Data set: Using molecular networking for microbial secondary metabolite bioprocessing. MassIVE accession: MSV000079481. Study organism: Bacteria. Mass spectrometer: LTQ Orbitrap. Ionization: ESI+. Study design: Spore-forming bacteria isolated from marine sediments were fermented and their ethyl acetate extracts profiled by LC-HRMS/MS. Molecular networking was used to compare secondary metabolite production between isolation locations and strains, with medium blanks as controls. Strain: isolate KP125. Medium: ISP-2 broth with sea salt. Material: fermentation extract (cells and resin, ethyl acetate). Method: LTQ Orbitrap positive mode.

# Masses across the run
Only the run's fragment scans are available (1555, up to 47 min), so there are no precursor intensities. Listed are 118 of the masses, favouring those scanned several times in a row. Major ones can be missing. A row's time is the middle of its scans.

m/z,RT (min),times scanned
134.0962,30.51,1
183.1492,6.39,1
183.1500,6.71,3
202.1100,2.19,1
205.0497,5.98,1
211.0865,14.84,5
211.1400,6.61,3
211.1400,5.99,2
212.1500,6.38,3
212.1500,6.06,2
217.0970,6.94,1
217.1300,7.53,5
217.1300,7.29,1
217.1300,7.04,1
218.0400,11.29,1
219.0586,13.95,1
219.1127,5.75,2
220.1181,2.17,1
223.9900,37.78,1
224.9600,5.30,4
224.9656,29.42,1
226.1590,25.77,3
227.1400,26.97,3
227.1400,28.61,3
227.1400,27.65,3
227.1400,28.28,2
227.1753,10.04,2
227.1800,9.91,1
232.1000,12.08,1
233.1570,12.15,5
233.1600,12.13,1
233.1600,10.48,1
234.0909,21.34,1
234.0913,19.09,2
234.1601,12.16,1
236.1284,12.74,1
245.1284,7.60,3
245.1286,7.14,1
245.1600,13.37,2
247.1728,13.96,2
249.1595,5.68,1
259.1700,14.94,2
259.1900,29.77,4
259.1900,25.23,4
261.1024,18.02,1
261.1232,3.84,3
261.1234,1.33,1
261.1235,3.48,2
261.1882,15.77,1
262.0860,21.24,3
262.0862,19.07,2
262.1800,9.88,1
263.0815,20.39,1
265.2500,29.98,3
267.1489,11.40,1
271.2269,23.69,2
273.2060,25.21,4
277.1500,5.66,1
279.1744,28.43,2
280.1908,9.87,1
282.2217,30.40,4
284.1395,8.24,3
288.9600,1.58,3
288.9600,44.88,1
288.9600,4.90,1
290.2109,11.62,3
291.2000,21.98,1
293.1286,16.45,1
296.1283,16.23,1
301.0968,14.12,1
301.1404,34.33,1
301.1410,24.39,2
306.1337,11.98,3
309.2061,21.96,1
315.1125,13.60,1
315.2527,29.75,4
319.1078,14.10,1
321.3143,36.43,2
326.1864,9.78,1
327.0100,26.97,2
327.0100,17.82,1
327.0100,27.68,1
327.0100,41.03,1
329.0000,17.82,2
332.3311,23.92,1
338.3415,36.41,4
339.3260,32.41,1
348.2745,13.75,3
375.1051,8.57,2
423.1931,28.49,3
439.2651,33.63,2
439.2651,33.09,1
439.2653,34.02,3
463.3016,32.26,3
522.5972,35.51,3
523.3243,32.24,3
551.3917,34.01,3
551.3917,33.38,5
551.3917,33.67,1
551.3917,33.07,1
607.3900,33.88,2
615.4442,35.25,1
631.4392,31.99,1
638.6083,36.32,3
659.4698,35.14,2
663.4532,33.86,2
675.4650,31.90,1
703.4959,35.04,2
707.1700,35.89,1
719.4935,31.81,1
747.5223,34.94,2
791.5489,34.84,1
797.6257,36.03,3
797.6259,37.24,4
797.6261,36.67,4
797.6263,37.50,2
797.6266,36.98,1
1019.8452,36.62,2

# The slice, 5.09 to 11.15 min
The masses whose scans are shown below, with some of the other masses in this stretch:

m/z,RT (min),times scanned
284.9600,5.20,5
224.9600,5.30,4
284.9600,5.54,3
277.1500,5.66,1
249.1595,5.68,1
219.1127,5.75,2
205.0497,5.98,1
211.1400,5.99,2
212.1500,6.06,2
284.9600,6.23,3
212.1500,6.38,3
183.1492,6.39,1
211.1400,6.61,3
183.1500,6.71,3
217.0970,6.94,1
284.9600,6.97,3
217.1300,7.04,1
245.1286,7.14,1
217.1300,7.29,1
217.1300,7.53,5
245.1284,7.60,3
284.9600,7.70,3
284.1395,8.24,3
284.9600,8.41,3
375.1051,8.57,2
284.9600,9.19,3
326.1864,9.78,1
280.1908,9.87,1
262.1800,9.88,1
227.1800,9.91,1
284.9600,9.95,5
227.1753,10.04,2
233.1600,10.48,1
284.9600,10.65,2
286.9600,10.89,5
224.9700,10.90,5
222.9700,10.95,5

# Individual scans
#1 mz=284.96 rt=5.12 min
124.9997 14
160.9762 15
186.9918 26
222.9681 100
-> [M+H]+ of Tris(2-chloroethyl) phosphate (C6H12Cl3O4P); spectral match. O=P(OCCCl)(OCCCl)OCCCl

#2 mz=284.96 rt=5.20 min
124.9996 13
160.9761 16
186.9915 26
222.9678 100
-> Level 2: Tris(2-chloroethyl) phosphate | C6H12Cl3O4P | [M+H]+ | O=P(OCCCl)(OCCCl)OCCCl. (Organic acids and derivatives / Organic phosphoric acids and derivatives)

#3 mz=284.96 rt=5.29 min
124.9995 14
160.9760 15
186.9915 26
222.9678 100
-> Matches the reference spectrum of Tris(2-chloroethyl) phosphate. Formula C6H12Cl3O4P, ion [M+H]+, structure O=P(OCCCl)(OCCCl)OCCCl. A positional isomer or stereoisomer could give the same spectrum.
Assigned peaks: m/z 222.9678 C4H10Cl2O4P+ (*OP(=O)(OCCCl)OCCCl)

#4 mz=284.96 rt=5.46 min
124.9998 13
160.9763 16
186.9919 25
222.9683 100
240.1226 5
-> Putatively Tris(2-chloroethyl) phosphate (C6H12Cl3O4P, [M+H]+): O=P(OCCCl)(OCCCl)OCCCl

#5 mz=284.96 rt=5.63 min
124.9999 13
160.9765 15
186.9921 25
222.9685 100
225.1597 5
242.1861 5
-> C6H12Cl3O4P, seen as [M+H]+. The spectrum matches Tris(2-chloroethyl) phosphate, O=P(OCCCl)(OCCCl)OCCCl (MSI level 2). (Organic phosphoric acids and derivatives)

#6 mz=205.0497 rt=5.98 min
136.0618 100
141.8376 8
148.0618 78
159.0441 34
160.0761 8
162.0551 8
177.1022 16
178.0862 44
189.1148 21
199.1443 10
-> Unknown.

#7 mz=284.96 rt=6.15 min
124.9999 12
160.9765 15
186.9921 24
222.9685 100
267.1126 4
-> Tris(2-chloroethyl) phosphate, C6H12Cl3O4P, [M+H]+, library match (level 2). SMILES O=P(OCCCl)(OCCCl)OCCCl. Compound class: Organic acids and derivatives > Organic phosphoric acids and derivatives.

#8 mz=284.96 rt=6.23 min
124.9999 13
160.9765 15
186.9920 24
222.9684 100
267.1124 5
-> Putatively Tris(2-chloroethyl) phosphate (C6H12Cl3O4P, [M+H]+): O=P(OCCCl)(OCCCl)OCCCl. Belongs to Organic phosphoric acids and derivatives.

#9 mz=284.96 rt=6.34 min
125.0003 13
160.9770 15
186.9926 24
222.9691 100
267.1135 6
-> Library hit: Tris(2-chloroethyl) phosphate; C6H12Cl3O4P; [M+H]+; C(Cl)COP(=O)(OCCCl)OCCCl.

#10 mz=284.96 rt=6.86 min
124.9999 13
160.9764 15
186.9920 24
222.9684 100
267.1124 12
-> Tris(2-chloroethyl) phosphate, C6H12Cl3O4P, [M+H]+, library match (level 2). SMILES O=P(OCCCl)(OCCCl)OCCCl

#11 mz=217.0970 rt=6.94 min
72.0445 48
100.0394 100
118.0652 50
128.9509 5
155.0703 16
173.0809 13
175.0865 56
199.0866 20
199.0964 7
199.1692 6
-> Fragments with one fitting formula: 118.0652 C8H8N+, 72.0445 C3H6NO+.

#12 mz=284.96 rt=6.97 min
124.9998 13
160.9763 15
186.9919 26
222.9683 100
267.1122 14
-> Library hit: Tris(2-chloroethyl) phosphate; C6H12Cl3O4P; [M+H]+; O=P(OCCCl)(OCCCl)OCCCl. Compound class: Organic acids and derivatives / Organic phosphoric acids and derivatives.

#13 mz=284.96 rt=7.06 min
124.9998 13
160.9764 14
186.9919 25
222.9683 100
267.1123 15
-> Level 2: Tris(2-chloroethyl) phosphate | C6H12Cl3O4P | [M+H]+ | O=P(OCCCl)(OCCCl)OCCCl Isomers are not excluded.

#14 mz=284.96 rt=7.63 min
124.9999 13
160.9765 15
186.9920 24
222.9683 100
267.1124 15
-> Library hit: Tris(2-chloroethyl) phosphate; C6H12Cl3O4P; [M+H]+; O=P(OCCCl)(OCCCl)OCCCl.

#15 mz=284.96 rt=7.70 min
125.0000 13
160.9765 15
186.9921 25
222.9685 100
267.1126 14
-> Level 2: Tris(2-chloroethyl) phosphate | C6H12Cl3O4P | [M+H]+ | O=P(OCCCl)(OCCCl)OCCCl No standard was run, so an isomer is possible. (Organic phosphoric acids and derivatives)

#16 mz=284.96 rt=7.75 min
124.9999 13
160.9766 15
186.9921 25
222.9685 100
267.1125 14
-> Tris(2-chloroethyl) phosphate, C6H12Cl3O4P, [M+H]+, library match (level 2). SMILES O=P(OCCCl)(OCCCl)OCCCl Stereochemistry is not determined. Compound class: Organic acids and derivatives > Organic phosphoric acids and derivatives.

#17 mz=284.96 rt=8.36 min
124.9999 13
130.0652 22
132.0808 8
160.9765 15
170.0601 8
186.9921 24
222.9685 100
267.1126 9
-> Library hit: Tris(2-chloroethyl) phosphate; C6H12Cl3O4P; [M+H]+; O=P(OCCCl)(OCCCl)OCCCl. A positional isomer or stereoisomer could give the same spectrum.

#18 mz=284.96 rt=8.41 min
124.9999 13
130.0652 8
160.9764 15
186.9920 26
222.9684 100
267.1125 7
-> Tris(2-chloroethyl) phosphate, C6H12Cl3O4P, [M+H]+, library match (level 2). SMILES C(Cl)COP(=O)(OCCCl)OCCCl. Compound class: Organic phosphoric acids and derivatives.

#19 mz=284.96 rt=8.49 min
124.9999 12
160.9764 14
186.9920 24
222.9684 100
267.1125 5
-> C6H12Cl3O4P, seen as [M+H]+. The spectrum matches Tris(2-chloroethyl) phosphate, O=P(OCCCl)(OCCCl)OCCCl (MSI level 2). Belongs to Organic phosphoric acids and derivatives.

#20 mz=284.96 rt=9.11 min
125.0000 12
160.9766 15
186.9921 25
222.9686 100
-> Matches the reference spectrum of Tris(2-chloroethyl) phosphate. Formula C6H12Cl3O4P, ion [M+H]+, structure O=P(OCCCl)(OCCCl)OCCCl.

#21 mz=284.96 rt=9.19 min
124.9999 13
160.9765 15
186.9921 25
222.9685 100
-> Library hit: Tris(2-chloroethyl) phosphate; C6H12Cl3O4P; [M+H]+; O=P(OCCCl)(OCCCl)OCCCl. (Organic acids and derivatives > Organic phosphoric acids and derivatives)

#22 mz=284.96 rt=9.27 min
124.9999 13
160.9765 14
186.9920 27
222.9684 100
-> Level 2: Tris(2-chloroethyl) phosphate | C6H12Cl3O4P | [M+H]+ | O=P(OCCCl)(OCCCl)OCCCl. Belongs to Organic acids and derivatives / Organic phosphoric acids and derivatives.

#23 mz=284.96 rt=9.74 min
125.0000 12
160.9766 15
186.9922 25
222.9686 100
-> [M+H]+, C6H12Cl3O4P, O=P(OCCCl)(OCCCl)OCCCl, Tris(2-chloroethyl) phosphate [level 2]. Compound class: Organic acids and derivatives / Organic phosphoric acids and derivatives.

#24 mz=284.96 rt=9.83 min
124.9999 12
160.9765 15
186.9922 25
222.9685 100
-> C6H12Cl3O4P, seen as [M+H]+. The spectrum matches Tris(2-chloroethyl) phosphate, O=P(OCCCl)(OCCCl)OCCCl (MSI level 2).

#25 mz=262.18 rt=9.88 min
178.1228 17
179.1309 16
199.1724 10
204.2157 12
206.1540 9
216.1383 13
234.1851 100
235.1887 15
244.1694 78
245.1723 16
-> Unassigned.

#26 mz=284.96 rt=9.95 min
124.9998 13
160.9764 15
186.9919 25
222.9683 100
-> Putatively Tris(2-chloroethyl) phosphate (C6H12Cl3O4P, [M+H]+): O=P(OCCCl)(OCCCl)OCCCl No standard was run, so an isomer is possible.

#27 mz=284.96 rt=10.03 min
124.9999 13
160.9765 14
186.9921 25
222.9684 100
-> Level 2: Tris(2-chloroethyl) phosphate | C6H12Cl3O4P | [M+H]+ | C(CCl)OP(=O)(OCCCl)OCCCl No standard was run, so an isomer is possible. Compound class: Organic acids and derivatives / Organic phosphoric acids and derivatives.

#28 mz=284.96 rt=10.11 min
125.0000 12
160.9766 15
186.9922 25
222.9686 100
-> Level 2: Tris(2-chloroethyl) phosphate | C6H12Cl3O4P | [M+H]+ | O=P(OCCCl)(OCCCl)OCCCl

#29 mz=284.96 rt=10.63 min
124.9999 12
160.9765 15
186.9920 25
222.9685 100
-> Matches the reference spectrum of Tris(2-chloroethyl) phosphate. Formula C6H12Cl3O4P, ion [M+H]+, structure O=P(OCCCl)(OCCCl)OCCCl. No standard was run, so an isomer is possible.

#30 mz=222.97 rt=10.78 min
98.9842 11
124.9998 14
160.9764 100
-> Likely calcium adduct ion: CaC8H6NO2Cl+.

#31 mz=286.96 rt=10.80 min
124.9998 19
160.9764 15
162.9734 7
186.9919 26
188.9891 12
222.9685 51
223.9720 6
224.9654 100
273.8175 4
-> Likely inorganic or metal-containing ion.

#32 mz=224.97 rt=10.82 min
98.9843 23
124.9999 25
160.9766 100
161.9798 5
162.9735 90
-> Likely inorganic or metal-containing ion.

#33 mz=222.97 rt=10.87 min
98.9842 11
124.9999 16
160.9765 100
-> Likely calcium adduct ion: CaC8H6NO2Cl+.

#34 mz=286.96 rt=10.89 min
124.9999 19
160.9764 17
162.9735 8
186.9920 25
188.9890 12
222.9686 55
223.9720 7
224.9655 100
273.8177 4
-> Likely inorganic or metal-containing ion.

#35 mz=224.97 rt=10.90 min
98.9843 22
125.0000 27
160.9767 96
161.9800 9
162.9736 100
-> Likely inorganic or metal-containing ion.

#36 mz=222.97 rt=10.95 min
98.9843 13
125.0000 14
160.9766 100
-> Likely calcium adduct ion: CaC8H6NO2Cl+.

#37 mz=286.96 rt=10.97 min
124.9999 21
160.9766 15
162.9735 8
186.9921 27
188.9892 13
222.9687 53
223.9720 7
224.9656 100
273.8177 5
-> Likely inorganic or metal-containing ion.

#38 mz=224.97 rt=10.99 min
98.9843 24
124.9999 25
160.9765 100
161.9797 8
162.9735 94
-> Likely inorganic or metal-containing ion.

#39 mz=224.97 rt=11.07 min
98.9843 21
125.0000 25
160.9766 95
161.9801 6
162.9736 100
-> Likely inorganic or metal-containing ion.

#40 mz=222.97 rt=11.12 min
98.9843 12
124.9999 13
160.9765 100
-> Likely calcium adduct ion: CaC8H6NO2Cl+.

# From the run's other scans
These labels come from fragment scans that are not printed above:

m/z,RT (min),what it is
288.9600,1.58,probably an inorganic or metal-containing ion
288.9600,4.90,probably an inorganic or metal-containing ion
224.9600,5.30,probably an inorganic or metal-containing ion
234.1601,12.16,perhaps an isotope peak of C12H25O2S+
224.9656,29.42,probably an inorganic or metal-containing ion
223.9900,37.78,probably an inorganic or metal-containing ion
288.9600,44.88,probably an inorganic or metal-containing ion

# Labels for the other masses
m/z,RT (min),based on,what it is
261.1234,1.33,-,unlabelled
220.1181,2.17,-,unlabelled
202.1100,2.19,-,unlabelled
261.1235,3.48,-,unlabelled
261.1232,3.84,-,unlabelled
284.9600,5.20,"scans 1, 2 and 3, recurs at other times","putatively Tris(2-chloroethyl) phosphate, C6H12Cl3O4P [M+H]+, usually a lab contaminant (perhaps background, or a peak's tail)"
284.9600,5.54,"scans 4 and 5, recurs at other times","putatively Tris(2-chloroethyl) phosphate, C6H12Cl3O4P [M+H]+, usually a lab contaminant (perhaps background, or a peak's tail)"
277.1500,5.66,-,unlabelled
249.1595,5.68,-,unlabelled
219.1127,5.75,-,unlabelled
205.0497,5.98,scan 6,unlabelled
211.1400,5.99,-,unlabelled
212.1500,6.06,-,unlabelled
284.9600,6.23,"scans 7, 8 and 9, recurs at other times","putatively Tris(2-chloroethyl) phosphate, C6H12Cl3O4P [M+H]+, usually a lab contaminant (perhaps background, or a peak's tail)"
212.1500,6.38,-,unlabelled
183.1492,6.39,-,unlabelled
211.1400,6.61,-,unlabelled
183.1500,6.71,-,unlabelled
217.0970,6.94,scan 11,unlabelled
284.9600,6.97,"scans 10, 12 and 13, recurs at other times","putatively Tris(2-chloroethyl) phosphate, C6H12Cl3O4P [M+H]+, usually a lab contaminant (perhaps background, or a peak's tail)"
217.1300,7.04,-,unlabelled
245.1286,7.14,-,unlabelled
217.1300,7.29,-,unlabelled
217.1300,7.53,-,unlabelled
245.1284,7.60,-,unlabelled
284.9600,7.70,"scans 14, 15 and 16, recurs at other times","putatively Tris(2-chloroethyl) phosphate, C6H12Cl3O4P [M+H]+, usually a lab contaminant (perhaps background, or a peak's tail)"
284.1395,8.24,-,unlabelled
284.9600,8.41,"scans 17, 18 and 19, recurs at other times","putatively Tris(2-chloroethyl) phosphate, C6H12Cl3O4P [M+H]+, usually a lab contaminant (perhaps background, or a peak's tail)"
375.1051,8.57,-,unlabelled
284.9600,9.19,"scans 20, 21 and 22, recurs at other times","putatively Tris(2-chloroethyl) phosphate, C6H12Cl3O4P [M+H]+, usually a lab contaminant (perhaps background, or a peak's tail)"
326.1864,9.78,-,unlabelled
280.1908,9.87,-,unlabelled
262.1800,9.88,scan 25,unlabelled
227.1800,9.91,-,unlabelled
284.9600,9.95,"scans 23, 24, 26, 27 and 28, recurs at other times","putatively Tris(2-chloroethyl) phosphate, C6H12Cl3O4P [M+H]+, usually a lab contaminant (perhaps background, or a peak's tail)"
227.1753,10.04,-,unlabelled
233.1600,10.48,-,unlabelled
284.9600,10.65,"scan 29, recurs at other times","putatively Tris(2-chloroethyl) phosphate, C6H12Cl3O4P [M+H]+, usually a lab contaminant (perhaps background, or a peak's tail)"
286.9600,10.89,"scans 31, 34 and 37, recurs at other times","probably an inorganic or metal-containing ion (perhaps background, or a peak's tail)"
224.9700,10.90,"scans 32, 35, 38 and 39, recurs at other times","probably an inorganic or metal-containing ion (perhaps background, or a peak's tail)"
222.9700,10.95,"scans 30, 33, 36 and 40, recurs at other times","probably a calcium adduct ion (perhaps background, or a peak's tail)"
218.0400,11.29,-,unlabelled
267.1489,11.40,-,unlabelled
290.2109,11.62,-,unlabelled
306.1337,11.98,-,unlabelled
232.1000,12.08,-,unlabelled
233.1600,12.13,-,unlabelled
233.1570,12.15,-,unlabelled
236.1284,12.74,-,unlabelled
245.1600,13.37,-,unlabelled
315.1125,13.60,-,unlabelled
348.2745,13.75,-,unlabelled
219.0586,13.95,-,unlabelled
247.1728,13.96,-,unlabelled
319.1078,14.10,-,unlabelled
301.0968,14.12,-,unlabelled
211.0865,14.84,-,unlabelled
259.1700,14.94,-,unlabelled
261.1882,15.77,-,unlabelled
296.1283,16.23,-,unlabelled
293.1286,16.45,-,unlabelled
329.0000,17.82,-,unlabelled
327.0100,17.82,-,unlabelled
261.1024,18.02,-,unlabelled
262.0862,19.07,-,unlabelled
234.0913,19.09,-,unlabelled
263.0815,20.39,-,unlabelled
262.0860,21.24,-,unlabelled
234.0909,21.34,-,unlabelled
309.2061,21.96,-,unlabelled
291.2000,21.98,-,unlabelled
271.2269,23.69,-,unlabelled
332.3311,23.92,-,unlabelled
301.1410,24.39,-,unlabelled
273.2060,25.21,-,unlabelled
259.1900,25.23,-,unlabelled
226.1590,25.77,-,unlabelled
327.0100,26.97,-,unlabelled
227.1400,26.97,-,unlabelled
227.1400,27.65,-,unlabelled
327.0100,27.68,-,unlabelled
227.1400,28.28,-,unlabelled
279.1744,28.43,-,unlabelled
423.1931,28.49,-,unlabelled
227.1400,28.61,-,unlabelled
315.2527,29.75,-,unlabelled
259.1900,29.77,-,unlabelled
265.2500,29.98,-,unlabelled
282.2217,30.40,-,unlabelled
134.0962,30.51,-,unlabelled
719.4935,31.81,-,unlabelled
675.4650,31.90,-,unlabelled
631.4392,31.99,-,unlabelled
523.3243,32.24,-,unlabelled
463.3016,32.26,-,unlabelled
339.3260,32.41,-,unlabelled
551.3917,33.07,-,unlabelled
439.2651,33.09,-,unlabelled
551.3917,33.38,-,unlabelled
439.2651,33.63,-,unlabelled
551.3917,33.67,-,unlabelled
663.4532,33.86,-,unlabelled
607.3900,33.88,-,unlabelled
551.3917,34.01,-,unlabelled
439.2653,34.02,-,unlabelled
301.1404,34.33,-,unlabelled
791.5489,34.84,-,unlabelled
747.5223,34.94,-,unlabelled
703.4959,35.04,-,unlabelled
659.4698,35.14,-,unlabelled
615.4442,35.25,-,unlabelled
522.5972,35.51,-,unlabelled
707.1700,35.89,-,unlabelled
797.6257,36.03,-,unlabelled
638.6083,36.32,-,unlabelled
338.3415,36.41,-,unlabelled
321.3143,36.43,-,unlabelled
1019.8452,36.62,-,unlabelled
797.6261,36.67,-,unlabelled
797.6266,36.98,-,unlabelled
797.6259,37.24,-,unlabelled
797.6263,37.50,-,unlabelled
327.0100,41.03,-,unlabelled